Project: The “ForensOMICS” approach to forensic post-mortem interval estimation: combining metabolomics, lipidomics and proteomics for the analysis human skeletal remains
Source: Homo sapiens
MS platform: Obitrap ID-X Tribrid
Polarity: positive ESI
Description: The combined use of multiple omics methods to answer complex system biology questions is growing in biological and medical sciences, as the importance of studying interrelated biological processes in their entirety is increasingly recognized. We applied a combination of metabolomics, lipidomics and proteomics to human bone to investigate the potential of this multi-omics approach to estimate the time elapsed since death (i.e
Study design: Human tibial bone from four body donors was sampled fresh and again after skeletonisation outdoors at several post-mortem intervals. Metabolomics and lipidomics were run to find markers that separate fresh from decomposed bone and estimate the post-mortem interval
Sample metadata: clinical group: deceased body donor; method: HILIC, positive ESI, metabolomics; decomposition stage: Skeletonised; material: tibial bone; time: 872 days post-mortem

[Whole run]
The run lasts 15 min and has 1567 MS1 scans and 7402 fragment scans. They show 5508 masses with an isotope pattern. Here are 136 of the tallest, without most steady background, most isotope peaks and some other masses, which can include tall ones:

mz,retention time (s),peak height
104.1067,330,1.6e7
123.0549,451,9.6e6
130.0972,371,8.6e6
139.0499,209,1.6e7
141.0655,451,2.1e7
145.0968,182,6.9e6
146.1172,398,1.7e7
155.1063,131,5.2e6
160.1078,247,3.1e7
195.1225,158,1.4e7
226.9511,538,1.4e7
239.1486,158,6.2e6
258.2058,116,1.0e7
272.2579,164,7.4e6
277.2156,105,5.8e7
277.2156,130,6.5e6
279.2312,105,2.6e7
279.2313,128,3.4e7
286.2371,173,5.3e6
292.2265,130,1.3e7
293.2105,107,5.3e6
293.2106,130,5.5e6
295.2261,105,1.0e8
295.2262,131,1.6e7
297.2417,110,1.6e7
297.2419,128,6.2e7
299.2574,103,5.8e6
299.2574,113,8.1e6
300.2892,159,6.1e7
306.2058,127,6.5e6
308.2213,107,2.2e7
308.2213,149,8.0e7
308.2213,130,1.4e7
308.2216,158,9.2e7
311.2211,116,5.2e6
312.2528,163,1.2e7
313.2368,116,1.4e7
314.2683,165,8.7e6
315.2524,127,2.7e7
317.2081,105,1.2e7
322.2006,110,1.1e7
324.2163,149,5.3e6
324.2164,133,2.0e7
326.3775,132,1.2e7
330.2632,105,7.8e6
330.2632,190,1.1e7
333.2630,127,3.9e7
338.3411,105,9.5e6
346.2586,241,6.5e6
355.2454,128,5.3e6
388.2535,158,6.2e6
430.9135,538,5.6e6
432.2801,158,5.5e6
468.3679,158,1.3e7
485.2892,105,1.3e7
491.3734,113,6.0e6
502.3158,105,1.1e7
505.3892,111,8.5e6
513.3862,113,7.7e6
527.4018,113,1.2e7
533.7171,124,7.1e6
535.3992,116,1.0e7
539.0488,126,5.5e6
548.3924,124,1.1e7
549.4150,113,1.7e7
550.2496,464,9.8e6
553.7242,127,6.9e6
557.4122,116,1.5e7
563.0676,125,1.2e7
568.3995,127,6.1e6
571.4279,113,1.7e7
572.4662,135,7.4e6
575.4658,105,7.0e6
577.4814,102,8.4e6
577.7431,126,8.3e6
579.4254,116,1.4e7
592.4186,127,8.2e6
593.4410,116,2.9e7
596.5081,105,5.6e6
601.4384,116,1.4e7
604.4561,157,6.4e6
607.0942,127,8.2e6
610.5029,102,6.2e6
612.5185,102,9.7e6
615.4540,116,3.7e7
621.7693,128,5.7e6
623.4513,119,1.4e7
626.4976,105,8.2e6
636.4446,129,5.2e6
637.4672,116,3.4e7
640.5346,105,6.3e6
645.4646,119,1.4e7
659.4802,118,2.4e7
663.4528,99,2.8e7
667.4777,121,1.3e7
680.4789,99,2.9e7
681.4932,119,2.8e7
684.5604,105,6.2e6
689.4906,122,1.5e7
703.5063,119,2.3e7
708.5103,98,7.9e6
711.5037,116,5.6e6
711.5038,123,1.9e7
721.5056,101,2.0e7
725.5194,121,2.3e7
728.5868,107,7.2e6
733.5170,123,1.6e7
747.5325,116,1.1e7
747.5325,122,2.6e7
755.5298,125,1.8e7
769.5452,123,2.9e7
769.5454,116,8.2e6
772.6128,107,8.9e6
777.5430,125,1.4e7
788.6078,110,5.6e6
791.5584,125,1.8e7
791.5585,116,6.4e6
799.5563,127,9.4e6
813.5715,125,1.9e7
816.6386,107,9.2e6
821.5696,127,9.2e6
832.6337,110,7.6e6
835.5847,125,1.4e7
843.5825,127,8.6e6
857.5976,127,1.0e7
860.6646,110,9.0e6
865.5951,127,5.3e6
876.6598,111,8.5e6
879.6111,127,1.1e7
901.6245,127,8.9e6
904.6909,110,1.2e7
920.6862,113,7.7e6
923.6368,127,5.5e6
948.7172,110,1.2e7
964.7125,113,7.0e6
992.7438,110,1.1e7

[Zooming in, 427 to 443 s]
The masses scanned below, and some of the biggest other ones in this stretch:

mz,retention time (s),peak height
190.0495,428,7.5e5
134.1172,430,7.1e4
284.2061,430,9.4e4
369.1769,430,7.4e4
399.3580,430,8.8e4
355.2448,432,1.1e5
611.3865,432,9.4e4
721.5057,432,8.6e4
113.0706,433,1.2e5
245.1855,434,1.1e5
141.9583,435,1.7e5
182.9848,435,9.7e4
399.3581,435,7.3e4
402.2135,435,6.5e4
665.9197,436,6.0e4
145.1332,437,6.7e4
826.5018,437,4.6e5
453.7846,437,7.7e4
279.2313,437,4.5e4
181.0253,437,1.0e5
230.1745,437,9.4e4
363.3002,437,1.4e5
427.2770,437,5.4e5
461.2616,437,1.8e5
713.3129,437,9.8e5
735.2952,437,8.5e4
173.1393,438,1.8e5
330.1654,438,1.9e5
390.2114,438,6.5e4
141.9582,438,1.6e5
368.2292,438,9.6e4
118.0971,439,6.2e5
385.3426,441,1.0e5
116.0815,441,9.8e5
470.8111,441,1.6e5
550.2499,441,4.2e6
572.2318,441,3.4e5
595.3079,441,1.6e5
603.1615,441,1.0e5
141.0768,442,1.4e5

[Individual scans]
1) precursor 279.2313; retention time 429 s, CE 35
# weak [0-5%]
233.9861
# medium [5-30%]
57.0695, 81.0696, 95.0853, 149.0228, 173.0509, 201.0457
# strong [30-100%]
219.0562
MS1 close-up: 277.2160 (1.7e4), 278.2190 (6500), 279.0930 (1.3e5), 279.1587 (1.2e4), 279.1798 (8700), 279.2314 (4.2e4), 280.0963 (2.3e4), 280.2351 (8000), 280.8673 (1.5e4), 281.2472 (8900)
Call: Ion formula C18H31O2+; adduct and structure open. Another ion of the same compound would help confirm this. The spectrum may be mixed.

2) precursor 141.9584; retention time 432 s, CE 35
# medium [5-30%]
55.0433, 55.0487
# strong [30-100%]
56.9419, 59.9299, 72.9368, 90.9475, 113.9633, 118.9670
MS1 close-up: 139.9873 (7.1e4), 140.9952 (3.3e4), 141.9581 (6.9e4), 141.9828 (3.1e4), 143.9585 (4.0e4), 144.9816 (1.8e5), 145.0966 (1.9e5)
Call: Reads as inorganic or metal-containing ion. Confidence 0.80.

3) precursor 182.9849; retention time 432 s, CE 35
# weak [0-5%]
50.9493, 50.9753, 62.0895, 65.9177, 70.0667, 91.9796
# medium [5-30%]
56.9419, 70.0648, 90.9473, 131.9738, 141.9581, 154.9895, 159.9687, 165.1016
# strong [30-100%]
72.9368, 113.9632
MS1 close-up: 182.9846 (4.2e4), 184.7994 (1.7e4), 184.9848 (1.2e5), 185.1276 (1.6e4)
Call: Reads as inorganic or metal-containing ion. Confidence 0.80.

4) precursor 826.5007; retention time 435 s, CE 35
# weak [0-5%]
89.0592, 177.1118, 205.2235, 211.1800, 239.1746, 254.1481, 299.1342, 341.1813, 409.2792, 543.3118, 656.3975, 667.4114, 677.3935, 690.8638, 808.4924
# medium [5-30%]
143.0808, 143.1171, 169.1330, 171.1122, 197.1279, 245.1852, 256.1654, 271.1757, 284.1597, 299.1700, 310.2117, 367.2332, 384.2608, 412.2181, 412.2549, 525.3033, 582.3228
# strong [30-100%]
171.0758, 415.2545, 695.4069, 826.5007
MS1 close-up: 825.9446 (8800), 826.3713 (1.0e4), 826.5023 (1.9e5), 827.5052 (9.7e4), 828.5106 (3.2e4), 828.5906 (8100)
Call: No confident match or formula.

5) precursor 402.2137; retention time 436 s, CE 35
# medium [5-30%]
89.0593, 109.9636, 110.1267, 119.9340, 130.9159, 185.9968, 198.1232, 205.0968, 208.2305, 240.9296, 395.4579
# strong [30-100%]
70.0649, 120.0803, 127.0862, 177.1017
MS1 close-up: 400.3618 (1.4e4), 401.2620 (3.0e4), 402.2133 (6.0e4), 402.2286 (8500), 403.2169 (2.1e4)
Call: Unknown.

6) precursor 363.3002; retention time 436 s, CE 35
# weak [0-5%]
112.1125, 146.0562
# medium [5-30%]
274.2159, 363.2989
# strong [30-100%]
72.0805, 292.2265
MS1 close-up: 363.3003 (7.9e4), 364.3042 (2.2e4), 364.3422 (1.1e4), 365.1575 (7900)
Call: Ion formula C22H39N2O2+; adduct and structure open. Confidence 0.96.
Peak formulas, by exact mass:
- 72.0805 C4H10N+
- 112.1125 C7H14N+
- 274.2159 C18H28NO+ (loss of C4H11NO)
- 292.2265 C18H30NO2+ (loss of C4H9N)
- 363.2989 C22H39N2O2+ precursor

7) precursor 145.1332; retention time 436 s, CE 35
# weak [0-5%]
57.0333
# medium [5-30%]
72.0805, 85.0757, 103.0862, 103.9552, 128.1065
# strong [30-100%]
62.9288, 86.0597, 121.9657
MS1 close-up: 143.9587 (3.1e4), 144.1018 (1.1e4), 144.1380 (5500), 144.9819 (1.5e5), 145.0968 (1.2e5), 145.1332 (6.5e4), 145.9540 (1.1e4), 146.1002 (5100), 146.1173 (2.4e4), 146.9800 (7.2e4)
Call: C7H17N2O+; most likely C7H16N2O as [M+H]+. No structure assigned. Confidence 0.94.
Peak formulas, by exact mass:
- 57.0333 C3H5O+ (loss of C4H12N2)
- 72.0805 C4H10N+ (loss of C3H7NO)
- 85.0757 C4H9N2+ (loss of C3H8O)
- 86.0597 C4H8NO+ (loss of C3H9N)
- 103.0862 C4H11N2O+ (loss of C3H6)
- 128.1065 C7H14NO+ (loss of NH3)

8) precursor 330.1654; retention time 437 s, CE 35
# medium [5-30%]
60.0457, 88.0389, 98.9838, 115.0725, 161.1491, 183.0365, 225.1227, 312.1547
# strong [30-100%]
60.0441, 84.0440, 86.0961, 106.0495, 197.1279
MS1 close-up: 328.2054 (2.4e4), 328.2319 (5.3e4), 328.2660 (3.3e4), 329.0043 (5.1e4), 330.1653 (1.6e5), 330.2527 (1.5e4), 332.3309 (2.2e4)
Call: Ion formula C14H24N3O6+; adduct and structure open. Confidence 1.00.
Chance of each structure:
- Glu-Leu-Ser, CC(C)CC(NC(=O)C(N)CCC(=O)O)C(=O)NC(CO)C(=O)O as [M+H-H2O]+, p=0.12
- CC(C)CC(NC(=O)C1CCC(=O)N1)C(=O)NC(CO)C(=O)O as [M+H]+ (in silico), p=0.07
- Glu-Ile-Ser, CCC(C)C(NC(=O)C(N)CCC(=O)O)C(=O)NC(CO)C(=O)O as [M+H-H2O]+, p=0.04
- something else, p=0.77
Peak formulas, by exact mass:
- 60.0441 C2H6NO+
- 84.0440 C4H6NO+
- 86.0961 C5H12N+
- 88.0389 C3H6NO2+
- 106.0495 C3H8NO3+
- 197.1279 C10H17N2O2+ (loss of C4H7NO4)
- 225.1227 C11H17N2O3+ (loss of C3H7NO3)
- 312.1547 C14H22N3O5+ (loss of H2O)

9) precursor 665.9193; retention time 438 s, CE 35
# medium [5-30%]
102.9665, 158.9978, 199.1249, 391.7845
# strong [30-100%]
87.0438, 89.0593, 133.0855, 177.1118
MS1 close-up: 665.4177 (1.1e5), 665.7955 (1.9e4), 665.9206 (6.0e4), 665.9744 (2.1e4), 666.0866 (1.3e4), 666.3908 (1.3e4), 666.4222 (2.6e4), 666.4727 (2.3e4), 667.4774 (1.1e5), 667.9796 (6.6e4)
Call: No annotation. The spectrum may be mixed.

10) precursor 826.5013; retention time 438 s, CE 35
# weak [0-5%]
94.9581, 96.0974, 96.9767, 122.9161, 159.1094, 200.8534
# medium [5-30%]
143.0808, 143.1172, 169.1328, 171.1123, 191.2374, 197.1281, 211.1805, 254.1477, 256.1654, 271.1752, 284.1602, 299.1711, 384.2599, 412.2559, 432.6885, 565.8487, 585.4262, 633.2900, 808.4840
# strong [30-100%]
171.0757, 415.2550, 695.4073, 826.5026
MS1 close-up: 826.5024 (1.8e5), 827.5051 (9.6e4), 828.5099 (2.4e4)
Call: No confident match or formula.

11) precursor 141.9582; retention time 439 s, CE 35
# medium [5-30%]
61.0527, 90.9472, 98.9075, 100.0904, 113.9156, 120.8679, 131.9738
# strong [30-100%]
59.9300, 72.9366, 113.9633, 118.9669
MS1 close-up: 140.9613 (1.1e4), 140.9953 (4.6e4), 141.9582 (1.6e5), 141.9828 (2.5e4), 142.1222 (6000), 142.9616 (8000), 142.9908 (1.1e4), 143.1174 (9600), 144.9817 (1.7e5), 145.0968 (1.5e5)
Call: Reads as inorganic or metal-containing ion. Confidence 0.80.

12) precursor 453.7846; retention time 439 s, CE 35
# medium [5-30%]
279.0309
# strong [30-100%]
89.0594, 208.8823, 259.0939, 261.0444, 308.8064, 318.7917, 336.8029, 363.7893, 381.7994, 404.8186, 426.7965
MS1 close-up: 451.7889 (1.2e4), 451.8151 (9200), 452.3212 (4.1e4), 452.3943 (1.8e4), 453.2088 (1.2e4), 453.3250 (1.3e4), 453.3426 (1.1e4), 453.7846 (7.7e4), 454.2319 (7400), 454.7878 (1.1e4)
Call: Reads as inorganic or metal-containing ion. This scan alone may not settle the call. Confidence 0.78.

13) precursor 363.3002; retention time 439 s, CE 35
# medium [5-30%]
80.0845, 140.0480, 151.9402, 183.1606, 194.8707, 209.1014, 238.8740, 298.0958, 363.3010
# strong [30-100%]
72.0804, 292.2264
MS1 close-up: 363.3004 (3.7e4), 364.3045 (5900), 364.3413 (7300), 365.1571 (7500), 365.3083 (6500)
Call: Tentative composition C22H39N2O2+. Confidence 0.51.
Chance of each structure for C22H38N2O2 [M+H]+:
- CCCCCCC=Cc1cc(O)n(C2CC(C)(C)N(C)C(C)(C)C2)c1O, p=0.12
- something else, p=0.88
Peak formulas, by exact mass:
- 72.0804 C4H10N+
- 292.2264 C18H30NO2+ (loss of C4H9N)
- 363.3010 C22H39N2O2+ precursor

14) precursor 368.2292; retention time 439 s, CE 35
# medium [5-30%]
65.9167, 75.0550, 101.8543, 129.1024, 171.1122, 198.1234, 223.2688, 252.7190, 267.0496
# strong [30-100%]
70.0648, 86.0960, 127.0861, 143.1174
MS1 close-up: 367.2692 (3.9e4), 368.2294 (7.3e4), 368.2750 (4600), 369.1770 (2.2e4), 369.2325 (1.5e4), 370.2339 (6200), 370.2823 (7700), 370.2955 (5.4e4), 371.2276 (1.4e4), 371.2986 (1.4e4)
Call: Unknown.

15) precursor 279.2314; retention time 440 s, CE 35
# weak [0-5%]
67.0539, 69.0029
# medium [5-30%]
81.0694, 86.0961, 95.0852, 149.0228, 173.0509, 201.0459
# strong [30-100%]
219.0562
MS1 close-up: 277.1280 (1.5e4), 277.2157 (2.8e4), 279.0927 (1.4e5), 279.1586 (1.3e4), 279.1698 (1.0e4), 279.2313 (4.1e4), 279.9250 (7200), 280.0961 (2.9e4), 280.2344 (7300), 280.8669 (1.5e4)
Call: Ion formula C18H31O2+; adduct and structure open. Another ion of the same compound would help confirm this. The spectrum may be mixed.

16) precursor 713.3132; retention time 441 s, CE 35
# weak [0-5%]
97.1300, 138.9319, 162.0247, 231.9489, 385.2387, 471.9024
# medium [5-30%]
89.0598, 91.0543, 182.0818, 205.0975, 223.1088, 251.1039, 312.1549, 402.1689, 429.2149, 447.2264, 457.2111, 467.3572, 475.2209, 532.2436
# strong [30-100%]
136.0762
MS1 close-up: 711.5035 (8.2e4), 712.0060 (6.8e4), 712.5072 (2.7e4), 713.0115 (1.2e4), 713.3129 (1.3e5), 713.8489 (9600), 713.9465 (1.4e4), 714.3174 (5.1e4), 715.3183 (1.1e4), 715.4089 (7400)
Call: Unassigned.

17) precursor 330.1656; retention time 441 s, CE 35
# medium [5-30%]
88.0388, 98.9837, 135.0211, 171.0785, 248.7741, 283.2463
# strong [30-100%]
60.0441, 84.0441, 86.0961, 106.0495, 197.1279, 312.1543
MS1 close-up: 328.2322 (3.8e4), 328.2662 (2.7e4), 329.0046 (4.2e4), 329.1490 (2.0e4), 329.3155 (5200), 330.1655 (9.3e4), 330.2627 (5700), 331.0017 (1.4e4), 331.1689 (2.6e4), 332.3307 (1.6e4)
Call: Ion formula C14H24N3O6+; adduct and structure open. Confidence 1.00. Class: Carboxylic acids and derivatives.
Chance of each structure:
- Glu-Leu-Ser, CC(C)CC(NC(=O)C(N)CCC(=O)O)C(=O)NC(CO)C(=O)O as [M+H-H2O]+, p=0.12
- CC(C)CC(NC(=O)C1CCC(=O)N1)C(=O)NC(CO)C(=O)O as [M+H]+ (in silico), p=0.07
- Glu-Ile-Ser, CCC(C)C(NC(=O)C(N)CCC(=O)O)C(=O)NC(CO)C(=O)O as [M+H-H2O]+, p=0.04
- something else, p=0.77
Peak formulas, by exact mass:
- 60.0441 C2H6NO+
- 84.0441 C4H6NO+
- 86.0961 C5H12N+
- 88.0388 C3H6NO2+
- 106.0495 C3H8NO3+
- 171.0785 C10H9N3+•
- 197.1279 C10H17N2O2+ (loss of C4H7NO4)
- 312.1543 C14H22N3O5+ (loss of H2O)

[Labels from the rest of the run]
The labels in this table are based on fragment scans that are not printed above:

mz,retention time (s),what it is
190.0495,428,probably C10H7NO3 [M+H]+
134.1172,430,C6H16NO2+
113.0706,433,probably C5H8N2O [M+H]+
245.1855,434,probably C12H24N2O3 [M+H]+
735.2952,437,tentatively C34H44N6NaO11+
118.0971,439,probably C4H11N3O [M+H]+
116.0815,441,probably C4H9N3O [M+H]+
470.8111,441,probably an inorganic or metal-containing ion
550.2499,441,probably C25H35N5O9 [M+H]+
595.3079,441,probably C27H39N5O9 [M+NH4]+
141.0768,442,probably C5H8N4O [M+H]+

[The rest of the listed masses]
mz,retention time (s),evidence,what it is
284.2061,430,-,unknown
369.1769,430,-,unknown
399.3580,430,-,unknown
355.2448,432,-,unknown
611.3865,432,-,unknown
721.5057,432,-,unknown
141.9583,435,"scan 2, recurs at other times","probably an inorganic or metal-containing ion (perhaps background, or a peak's tail)"
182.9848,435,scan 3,probably an inorganic or metal-containing ion
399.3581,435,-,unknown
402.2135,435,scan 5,unknown
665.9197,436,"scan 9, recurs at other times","unknown (perhaps background, or a peak's tail)"
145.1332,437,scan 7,probably C7H16N2O [M+H]+
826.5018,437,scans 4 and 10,unknown
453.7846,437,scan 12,probably an inorganic or metal-containing ion
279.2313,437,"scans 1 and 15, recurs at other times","probably C18H31O2+ (the spectrum may be mixed) (perhaps background, or a peak's tail)"
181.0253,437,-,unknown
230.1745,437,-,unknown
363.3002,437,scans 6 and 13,C22H39N2O2+
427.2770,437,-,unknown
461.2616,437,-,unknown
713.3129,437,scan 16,unknown
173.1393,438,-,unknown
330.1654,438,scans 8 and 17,C14H24N3O6+
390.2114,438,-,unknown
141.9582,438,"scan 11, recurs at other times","probably an inorganic or metal-containing ion (perhaps background, or a peak's tail)"
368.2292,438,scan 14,unknown
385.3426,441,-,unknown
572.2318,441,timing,probably [M+Na]+ of the molecule that gives 550.2499 (C25H35N5O9)
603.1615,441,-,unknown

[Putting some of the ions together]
- At 441 s, 2 masses probably come from one molecule, C25H35N5O9: 550.2499 [M+H]+ and 572.2318 [M+Na]+.